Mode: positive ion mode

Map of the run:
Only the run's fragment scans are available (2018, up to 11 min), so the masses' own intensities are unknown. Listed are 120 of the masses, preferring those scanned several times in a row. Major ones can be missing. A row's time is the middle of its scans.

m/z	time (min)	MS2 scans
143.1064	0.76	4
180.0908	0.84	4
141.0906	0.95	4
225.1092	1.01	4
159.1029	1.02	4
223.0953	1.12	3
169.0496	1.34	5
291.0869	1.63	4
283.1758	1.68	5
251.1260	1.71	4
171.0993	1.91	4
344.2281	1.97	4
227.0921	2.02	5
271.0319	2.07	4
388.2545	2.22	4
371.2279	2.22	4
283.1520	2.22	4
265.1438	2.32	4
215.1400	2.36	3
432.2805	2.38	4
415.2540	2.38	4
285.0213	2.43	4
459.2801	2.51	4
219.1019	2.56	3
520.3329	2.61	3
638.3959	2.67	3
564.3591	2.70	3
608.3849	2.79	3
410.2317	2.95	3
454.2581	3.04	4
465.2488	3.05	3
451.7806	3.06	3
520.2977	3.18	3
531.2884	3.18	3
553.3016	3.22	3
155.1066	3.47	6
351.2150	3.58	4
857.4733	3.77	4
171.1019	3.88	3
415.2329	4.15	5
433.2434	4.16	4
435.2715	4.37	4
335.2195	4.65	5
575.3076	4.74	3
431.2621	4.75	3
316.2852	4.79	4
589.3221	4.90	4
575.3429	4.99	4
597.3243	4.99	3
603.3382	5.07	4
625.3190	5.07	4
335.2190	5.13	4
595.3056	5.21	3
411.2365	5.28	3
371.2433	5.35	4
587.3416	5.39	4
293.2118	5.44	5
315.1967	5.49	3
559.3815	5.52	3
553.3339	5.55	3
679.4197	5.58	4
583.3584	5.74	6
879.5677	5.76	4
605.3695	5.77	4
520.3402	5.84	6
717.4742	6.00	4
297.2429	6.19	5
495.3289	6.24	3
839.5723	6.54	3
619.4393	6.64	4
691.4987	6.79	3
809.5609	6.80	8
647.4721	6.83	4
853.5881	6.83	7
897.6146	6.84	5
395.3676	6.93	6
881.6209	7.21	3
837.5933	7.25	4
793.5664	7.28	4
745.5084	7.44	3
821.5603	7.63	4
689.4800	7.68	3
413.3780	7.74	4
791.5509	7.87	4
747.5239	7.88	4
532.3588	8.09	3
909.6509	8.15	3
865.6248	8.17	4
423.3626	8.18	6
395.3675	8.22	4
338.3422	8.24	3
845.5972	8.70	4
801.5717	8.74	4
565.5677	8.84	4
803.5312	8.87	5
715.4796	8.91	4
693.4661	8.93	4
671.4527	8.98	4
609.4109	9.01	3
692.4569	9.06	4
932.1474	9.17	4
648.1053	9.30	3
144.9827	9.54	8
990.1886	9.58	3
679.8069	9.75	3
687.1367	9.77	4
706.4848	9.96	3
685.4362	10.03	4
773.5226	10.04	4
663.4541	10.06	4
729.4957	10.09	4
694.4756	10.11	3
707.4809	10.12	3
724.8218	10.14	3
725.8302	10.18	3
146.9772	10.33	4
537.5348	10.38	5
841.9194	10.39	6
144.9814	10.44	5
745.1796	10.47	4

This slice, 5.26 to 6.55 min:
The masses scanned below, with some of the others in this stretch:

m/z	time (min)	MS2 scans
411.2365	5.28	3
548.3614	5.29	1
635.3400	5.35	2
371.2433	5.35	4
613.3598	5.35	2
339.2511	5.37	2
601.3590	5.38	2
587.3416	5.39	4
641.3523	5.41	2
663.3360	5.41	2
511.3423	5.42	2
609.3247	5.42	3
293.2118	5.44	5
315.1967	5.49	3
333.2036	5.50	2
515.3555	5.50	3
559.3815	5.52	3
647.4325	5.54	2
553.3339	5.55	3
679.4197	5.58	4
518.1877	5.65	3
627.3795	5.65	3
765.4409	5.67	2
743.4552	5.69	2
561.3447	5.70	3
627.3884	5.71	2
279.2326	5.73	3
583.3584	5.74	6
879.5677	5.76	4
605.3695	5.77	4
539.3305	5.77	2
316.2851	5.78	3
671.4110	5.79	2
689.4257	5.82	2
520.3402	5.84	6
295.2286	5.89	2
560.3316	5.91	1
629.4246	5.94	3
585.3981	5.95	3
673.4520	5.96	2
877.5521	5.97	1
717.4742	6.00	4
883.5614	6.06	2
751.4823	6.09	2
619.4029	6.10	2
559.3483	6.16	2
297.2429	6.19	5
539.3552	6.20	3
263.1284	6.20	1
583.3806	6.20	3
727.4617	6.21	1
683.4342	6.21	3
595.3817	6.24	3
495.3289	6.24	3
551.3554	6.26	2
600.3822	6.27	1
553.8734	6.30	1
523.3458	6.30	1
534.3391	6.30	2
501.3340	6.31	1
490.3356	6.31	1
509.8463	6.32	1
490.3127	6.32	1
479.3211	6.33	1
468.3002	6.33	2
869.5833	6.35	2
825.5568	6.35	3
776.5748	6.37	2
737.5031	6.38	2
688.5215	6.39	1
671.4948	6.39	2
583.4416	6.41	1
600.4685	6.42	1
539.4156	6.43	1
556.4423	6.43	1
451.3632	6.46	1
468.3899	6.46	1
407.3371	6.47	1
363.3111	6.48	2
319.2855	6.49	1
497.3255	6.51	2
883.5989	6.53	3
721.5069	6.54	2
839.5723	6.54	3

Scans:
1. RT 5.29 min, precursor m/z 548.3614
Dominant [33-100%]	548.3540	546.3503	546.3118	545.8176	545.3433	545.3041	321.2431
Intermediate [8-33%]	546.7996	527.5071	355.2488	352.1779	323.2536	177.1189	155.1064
Fragments with one fitting formula: 155.1064 C9H15O2+.

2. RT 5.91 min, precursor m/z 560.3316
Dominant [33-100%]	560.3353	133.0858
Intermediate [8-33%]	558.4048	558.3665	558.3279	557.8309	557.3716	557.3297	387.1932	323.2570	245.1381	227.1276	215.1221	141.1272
Fragments with one fitting formula: 141.1272 C9H17O+, 133.0858 C6H13O3+.

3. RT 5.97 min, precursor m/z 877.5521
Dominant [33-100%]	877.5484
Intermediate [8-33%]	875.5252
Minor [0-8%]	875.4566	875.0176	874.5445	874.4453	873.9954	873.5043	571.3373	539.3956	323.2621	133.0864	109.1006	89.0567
Fragments with one fitting formula: 133.0864 C6H13O3+, 109.1006 C8H13+.

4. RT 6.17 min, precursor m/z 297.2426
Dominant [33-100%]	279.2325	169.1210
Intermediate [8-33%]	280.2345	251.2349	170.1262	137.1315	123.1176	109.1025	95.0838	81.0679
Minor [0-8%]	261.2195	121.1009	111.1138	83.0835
Composition C18H33O3+; not identified further. This scan alone may not settle the call. Confidence 0.98.
Peaks: m/z 121.1009 C9H13+ | m/z 123.1176 C9H15+ | m/z 137.1315 C10H17+ | m/z 279.2325 C18H31O2+ (H2O lost)

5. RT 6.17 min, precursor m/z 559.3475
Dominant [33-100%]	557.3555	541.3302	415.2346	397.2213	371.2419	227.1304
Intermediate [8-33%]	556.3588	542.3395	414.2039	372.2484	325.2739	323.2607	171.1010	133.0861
Tentative composition C29H51O10+. This scan alone may not settle the call.

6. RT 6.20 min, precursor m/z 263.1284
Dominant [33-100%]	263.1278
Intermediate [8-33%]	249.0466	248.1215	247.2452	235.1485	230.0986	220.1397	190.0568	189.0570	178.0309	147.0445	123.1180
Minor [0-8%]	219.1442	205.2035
Composition C15H19O4+; not identified further. This scan alone may not settle the call.

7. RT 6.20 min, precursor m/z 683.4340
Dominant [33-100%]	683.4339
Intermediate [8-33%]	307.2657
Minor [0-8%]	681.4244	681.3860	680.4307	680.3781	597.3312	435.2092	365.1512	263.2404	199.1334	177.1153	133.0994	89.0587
Tentative composition C37H63O11+. This scan alone may not settle the call.

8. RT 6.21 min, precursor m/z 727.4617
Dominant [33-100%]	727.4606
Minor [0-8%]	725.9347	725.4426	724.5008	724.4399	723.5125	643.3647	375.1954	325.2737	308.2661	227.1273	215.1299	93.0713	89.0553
Tentative composition C39H67O12+. This scan alone may not settle the call.

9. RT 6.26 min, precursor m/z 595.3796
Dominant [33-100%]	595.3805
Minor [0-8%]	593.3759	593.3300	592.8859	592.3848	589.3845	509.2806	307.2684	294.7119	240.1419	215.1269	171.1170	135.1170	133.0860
Tentative composition C31H56NaO9+. This ion alone may not settle the call.

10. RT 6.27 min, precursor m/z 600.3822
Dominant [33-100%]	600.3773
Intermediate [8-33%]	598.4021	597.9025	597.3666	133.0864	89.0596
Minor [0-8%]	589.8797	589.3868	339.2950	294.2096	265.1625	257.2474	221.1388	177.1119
Fragments with one fitting formula: 133.0864 C6H13O3+, 89.0596 C4H9O2+.

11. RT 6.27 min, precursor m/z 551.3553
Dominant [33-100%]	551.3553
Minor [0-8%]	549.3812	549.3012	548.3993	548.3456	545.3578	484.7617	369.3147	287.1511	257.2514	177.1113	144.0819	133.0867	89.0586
Tentative composition C29H52NaO8+. This ion alone may not settle the call.

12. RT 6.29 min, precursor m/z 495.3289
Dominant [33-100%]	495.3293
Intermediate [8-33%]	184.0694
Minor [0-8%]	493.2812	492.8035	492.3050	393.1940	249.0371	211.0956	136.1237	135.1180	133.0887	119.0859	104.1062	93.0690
Fragments with one fitting formula: 119.0859 C9H11+.

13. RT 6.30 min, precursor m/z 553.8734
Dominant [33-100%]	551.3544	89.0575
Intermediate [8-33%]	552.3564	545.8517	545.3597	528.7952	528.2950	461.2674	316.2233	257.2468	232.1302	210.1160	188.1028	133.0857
Fragments with one fitting formula: 133.0857 C6H13O3+.

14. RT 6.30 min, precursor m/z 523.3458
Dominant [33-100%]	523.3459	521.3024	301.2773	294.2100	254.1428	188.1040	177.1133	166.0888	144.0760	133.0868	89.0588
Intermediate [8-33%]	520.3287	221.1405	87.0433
Fragments with one fitting formula: 144.0760 C5H10N3O2+, 87.0433 C4H7O2+.

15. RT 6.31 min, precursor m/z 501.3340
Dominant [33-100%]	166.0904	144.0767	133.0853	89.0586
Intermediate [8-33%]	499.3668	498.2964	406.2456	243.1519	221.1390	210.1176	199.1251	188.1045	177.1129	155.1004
Fragments with one fitting formula: 144.0767 C5H10N3O2+.

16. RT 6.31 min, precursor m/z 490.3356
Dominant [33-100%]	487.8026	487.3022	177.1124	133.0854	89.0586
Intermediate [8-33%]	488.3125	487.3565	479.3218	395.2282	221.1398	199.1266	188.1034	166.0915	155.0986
No annotation.

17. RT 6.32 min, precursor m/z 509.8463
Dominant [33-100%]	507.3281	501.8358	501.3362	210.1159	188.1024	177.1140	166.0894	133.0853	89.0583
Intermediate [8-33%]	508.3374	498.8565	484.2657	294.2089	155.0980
No annotation.

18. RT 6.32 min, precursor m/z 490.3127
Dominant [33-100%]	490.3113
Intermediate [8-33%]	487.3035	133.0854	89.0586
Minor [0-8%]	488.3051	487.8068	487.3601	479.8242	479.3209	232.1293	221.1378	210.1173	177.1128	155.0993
Unknown.

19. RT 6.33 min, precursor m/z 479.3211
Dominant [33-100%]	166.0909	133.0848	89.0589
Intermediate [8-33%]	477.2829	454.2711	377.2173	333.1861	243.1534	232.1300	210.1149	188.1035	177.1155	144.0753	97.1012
Fragments with one fitting formula: 97.1012 C7H13+, 89.0589 C4H9O2+.

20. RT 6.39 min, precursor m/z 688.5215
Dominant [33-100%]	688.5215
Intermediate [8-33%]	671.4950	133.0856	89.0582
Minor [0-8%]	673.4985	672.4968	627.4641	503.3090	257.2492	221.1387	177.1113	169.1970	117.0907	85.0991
Tentatively CCCCCCCCCCCCOCCOCCOCCOCCOCCOCCOCCOCCOCCOCCOCCO or a related isomer (C34H70O12, [M+NH4]+). This scan alone may not settle the call. Confidence 0.51.
Chance of each structure for C34H70O12 [M+NH4]+: CCCCCCCCCCCCOCCOCCOCCOCCOCCOCCOCCOCCOCCOCCOCCO: 0.39 | CCCCCCCCCOCCOCCOCCOCCOCCOCCOCCOCCOCCOCCOCCOCCC: 0.11 | none of these: 0.50
Peaks: m/z 117.0907 C6H13O2+ | m/z 133.0856 C6H13O3+ | m/z 177.1113 C8H17O4+ | m/z 221.1387 C10H21O5+ | m/z 671.4950 C34H71O12+ (NH3 lost) | m/z 688.5215 precursor

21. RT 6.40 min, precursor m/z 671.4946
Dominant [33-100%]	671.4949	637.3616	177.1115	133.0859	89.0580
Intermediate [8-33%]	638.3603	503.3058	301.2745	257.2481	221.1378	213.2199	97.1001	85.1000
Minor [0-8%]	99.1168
Appears at about the same time as scan 20, and the two masses fit one molecule, C34H70O12, as [M+NH4]+ there and [M+H]+ here. So this ion is probably C34H71O12+.
Chance of each structure for C34H70O12 [M+H]+: CCCCCCCCCCCCOCCOCCOCCOCCOCCOCCOCCOCCOCCOCCOCCO: 0.31 | CCCCCCCOCCOCCOCCOCCOCCOCCOCCOCCOCCOCCOCCOCCCCC: 0.07 | none of these: 0.62
Peaks: m/z 97.1001 C7H13+ | m/z 99.1168 C7H15+ | m/z 133.0859 C6H13O3+ | m/z 177.1115 C8H17O4+ | m/z 221.1378 C10H21O5+ | m/z 257.2481 C16H33O2+ | m/z 301.2745 C18H37O3+ | m/z 503.3058 C22H47O12+ | m/z 671.4949 precursor

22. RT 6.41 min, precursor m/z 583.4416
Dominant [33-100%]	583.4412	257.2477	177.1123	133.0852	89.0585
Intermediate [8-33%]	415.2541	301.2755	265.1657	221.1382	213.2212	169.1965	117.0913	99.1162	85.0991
Composition C30H63O10+; not identified further. Confidence 1.00.
Peaks: m/z 99.1162 C7H15+ | m/z 117.0913 C6H13O2+ | m/z 133.0852 C6H13O3+ | m/z 177.1123 C8H17O4+ | m/z 213.2212 C14H29O+ | m/z 221.1382 C10H21O5+ | m/z 257.2477 C16H33O2+ | m/z 415.2541 C18H39O10+ | m/z 583.4412 precursor

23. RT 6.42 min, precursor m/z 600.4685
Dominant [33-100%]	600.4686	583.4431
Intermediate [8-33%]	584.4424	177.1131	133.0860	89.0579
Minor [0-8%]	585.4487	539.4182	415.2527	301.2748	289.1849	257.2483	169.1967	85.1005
Tentatively Polidocanol, CCCCCCCCCCCCOCCOCCOCCOCCOCCOCCOCCOCCOCCO or a related isomer (C30H62O10, [M+NH4]+). This scan alone may not settle the call. Confidence 0.54.
Peaks: m/z 85.1005 C6H13+ | m/z 133.0860 C6H13O3+ | m/z 257.2483 C16H33O2+ | m/z 301.2748 C18H37O3+ | m/z 415.2527 C18H39O10+ | m/z 583.4431 C30H63O10+ (NH3 lost) | m/z 600.4686 precursor

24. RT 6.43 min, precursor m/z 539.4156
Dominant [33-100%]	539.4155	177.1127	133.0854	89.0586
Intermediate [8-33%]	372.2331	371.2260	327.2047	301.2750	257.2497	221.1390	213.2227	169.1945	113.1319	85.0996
Likely formula C28H58O9 ([M+H]+, ion C28H59O9+). This ion alone may not settle the call. Confidence 0.71.
Peaks: m/z 113.1319 C8H17+ | m/z 133.0854 C6H13O3+ | m/z 169.1945 C12H25+ | m/z 177.1127 C8H17O4+ | m/z 221.1390 C10H21O5+ | m/z 371.2260 C16H35O9+ | m/z 539.4155 precursor

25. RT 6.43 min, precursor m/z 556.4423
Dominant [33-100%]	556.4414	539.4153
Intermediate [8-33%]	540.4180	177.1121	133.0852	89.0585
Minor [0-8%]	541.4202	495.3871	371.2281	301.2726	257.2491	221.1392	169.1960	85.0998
Appears at about the same time as scan 24, and the two masses fit one molecule, C28H58O9, as [M+H]+ there and [M+NH4]+ here. Tentatively Octaethylene glycol monododecyl ether, CCCCCCCCCCCCOCCOCCOCCOCCOCCOCCOCCOCCO or a related isomer (C28H58O9, [M+NH4]+). Confidence 0.64.
Peaks: m/z 133.0852 C6H13O3+ | m/z 169.1960 C12H25+ | m/z 177.1121 C8H17O4+ | m/z 221.1392 C10H21O5+ | m/z 301.2726 C18H37O3+ | m/z 371.2281 C16H35O9+ | m/z 495.3871 C26H55O8+ (C2H7NO lost) | m/z 539.4153 C28H59O9+ (NH3 lost) | m/z 556.4414 precursor

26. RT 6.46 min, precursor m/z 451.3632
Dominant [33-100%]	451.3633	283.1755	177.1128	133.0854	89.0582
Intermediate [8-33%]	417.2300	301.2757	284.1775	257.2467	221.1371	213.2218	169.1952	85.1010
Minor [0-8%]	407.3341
Composition C24H51O7+; not identified further. Confidence 1.00. Class: Organooxygen compounds.
Peaks: m/z 85.1010 C6H13+ | m/z 169.1952 C12H25+ | m/z 213.2218 C14H29O+ | m/z 257.2467 C16H33O2+ | m/z 283.1755 C12H27O7+ | m/z 451.3633 precursor

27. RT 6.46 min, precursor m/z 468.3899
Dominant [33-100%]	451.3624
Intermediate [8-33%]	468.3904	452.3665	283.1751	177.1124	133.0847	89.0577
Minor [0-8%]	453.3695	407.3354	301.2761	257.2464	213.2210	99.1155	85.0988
Tentatively Hexaethylene glycol monododecyl ether, CCCCCCCCCCCCOCCOCCOCCOCCOCCOCCO or a related isomer (C24H50O7, [M+NH4]+). This ion alone may not settle the call. Confidence 0.54.
Peaks: m/z 257.2464 C16H33O2+ | m/z 283.1751 C12H27O7+ | m/z 407.3354 C22H47O6+ (C2H7NO lost) | m/z 451.3624 C24H51O7+ (NH3 lost) | m/z 468.3904 precursor

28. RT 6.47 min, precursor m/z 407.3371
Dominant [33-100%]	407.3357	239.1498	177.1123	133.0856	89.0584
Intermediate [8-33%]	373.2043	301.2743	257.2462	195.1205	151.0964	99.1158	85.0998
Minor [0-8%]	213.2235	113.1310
Composition C22H47O6+; not identified further. This scan alone may not settle the call. Confidence 0.96.
Peaks: m/z 99.1158 C7H15+ | m/z 151.0964 C6H15O4+ | m/z 239.1498 C10H23O6+ | m/z 257.2462 C16H33O2+ | m/z 301.2743 C18H37O3+ | m/z 407.3357 precursor

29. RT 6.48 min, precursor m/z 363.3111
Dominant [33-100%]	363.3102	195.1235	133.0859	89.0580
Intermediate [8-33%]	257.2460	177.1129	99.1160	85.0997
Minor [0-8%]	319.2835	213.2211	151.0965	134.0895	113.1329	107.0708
Composition C20H43O5+; not identified further. Confidence 1.00. Class: Organooxygen compounds.
Peaks: m/z 99.1160 C7H15+ | m/z 107.0708 C4H11O3+ | m/z 113.1329 C8H17+ | m/z 151.0965 C6H15O4+ | m/z 195.1235 C8H19O5+ | m/z 213.2211 C14H29O+ | m/z 319.2835 C18H39O4+ (C2H4O lost) | m/z 363.3102 precursor

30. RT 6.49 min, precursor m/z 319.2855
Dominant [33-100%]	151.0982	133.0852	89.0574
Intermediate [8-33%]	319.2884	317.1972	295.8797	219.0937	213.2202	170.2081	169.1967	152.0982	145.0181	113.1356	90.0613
Tentative composition C18H39O4+. This scan alone may not settle the call. Much of the strong signal is not assigned to this ion.

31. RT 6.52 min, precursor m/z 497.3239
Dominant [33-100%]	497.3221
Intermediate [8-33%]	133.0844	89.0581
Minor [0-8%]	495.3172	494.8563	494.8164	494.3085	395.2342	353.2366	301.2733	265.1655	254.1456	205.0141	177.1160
No confident match or formula.

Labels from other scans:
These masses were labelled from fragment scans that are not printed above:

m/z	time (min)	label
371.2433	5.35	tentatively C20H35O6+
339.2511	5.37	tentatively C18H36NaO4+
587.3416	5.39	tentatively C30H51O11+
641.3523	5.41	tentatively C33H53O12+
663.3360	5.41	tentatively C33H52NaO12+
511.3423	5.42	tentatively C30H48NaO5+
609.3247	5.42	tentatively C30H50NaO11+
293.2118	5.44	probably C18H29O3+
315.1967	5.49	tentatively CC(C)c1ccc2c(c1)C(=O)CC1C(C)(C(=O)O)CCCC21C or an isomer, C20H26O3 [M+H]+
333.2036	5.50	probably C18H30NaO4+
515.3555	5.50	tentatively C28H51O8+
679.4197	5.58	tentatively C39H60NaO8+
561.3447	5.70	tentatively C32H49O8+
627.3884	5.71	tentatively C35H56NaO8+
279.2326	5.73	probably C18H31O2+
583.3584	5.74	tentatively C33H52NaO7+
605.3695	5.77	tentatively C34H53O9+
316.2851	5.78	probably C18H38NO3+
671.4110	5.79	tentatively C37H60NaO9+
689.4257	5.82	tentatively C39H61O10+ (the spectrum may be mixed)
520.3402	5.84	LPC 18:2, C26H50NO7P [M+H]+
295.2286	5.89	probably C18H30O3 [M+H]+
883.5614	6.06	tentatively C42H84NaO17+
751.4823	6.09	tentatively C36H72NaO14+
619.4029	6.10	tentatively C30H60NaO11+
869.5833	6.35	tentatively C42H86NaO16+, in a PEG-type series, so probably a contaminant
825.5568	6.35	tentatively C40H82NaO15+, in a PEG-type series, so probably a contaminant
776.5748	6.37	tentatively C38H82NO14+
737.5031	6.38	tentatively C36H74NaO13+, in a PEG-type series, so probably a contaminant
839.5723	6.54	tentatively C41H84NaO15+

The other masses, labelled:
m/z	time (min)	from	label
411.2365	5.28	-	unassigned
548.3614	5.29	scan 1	unassigned
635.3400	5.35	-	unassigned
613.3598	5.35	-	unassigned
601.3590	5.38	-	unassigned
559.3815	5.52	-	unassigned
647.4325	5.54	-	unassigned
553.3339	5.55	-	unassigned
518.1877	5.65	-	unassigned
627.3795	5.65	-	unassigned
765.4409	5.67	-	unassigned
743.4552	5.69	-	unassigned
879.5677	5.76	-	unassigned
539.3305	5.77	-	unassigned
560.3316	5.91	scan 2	unassigned
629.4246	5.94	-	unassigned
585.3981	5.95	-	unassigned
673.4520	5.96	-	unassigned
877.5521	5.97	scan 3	unassigned
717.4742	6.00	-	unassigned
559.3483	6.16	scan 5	tentatively C29H51O10+
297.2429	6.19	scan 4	probably C18H33O3+
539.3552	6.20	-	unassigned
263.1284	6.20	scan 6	probably C15H19O4+
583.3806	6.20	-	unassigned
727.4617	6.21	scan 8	tentatively C39H67O12+, in a PEG-type series, so probably a contaminant
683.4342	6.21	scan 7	tentatively C37H63O11+, in a PEG-type series, so probably a contaminant
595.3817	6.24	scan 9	tentatively C31H56NaO9+, in a PEG-type series, so probably a contaminant
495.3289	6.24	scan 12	unassigned
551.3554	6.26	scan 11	tentatively C29H52NaO8+, in a PEG-type series, so probably a contaminant
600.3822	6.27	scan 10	unassigned
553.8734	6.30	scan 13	unassigned
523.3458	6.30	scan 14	unassigned
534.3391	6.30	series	probably a PEG-type polymer or detergent, in a series with steps of C2H4O
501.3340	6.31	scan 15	unassigned
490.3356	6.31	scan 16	unassigned
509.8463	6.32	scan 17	unassigned
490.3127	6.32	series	probably a PEG-type polymer or detergent, in a series with steps of C2H4O
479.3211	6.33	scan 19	unassigned
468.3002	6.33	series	probably a PEG-type polymer or detergent, in a series with steps of C2H4O
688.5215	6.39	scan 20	tentatively CCCCCCCCCCCCOCCOCCOCCOCCOCCOCCOCCOCCOCCOCCOCCO or an isomer, C34H70O12 [M+NH4]+, usually a lab contaminant
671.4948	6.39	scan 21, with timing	probably [M+H]+ of the molecule that gives 688.5215 (C34H70O12), usually a lab contaminant
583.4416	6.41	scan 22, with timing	probably [M+H]+ of the molecule that gives 600.4685 (tentatively Polidocanol or an isomer), usually a lab contaminant
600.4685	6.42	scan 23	tentatively Polidocanol or an isomer, C30H62O10 [M+NH4]+, usually a lab contaminant
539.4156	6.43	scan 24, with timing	probably [M+H]+ of the molecule that gives 556.4423 (tentatively Octaethylene glycol monododecyl ether or an isomer), usually a lab contaminant
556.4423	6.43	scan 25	tentatively Octaethylene glycol monododecyl ether or an isomer, C28H58O9 [M+NH4]+, usually a lab contaminant
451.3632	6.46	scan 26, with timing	probably [M+H]+ of the molecule that gives 468.3899 (tentatively Hexaethylene glycol monododecyl ether or an isomer), usually a lab contaminant
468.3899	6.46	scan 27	tentatively Hexaethylene glycol monododecyl ether or an isomer, C24H50O7 [M+NH4]+, usually a lab contaminant
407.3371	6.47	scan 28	probably C22H47O6+, in a PEG-type series, so probably a contaminant
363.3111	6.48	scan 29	C20H43O5+, in a PEG-type series, so probably a contaminant
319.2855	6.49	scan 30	tentatively C18H39O4+ (the spectrum may be mixed), in a PEG-type series, so probably a contaminant
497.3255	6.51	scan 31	unassigned
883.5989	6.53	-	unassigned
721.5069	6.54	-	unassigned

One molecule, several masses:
- At 6.39 min, 2 masses probably come from one molecule, tentatively CCCCCCCCCCCCOCCOCCOCCOCCOCCOCCOCCOCCOCCOCCOCCO or an isomer (C34H70O12), usually a lab contaminant: 688.5215 [M+NH4]+ and 671.4948 [M+H]+.
- At 6.42 min, 2 masses probably come from one molecule, tentatively Polidocanol or an isomer (C30H62O10), usually a lab contaminant: 600.4685 [M+NH4]+ and 583.4416 [M+H]+.
- At 6.43 min, 2 masses probably come from one molecule, tentatively Octaethylene glycol monododecyl ether or an isomer (C28H58O9), usually a lab contaminant: 556.4423 [M+NH4]+ and 539.4156 [M+H]+.
- At 6.46 min, 2 masses probably come from one molecule, tentatively Hexaethylene glycol monododecyl ether or an isomer (C24H50O7), usually a lab contaminant: 468.3899 [M+NH4]+ and 451.3632 [M+H]+.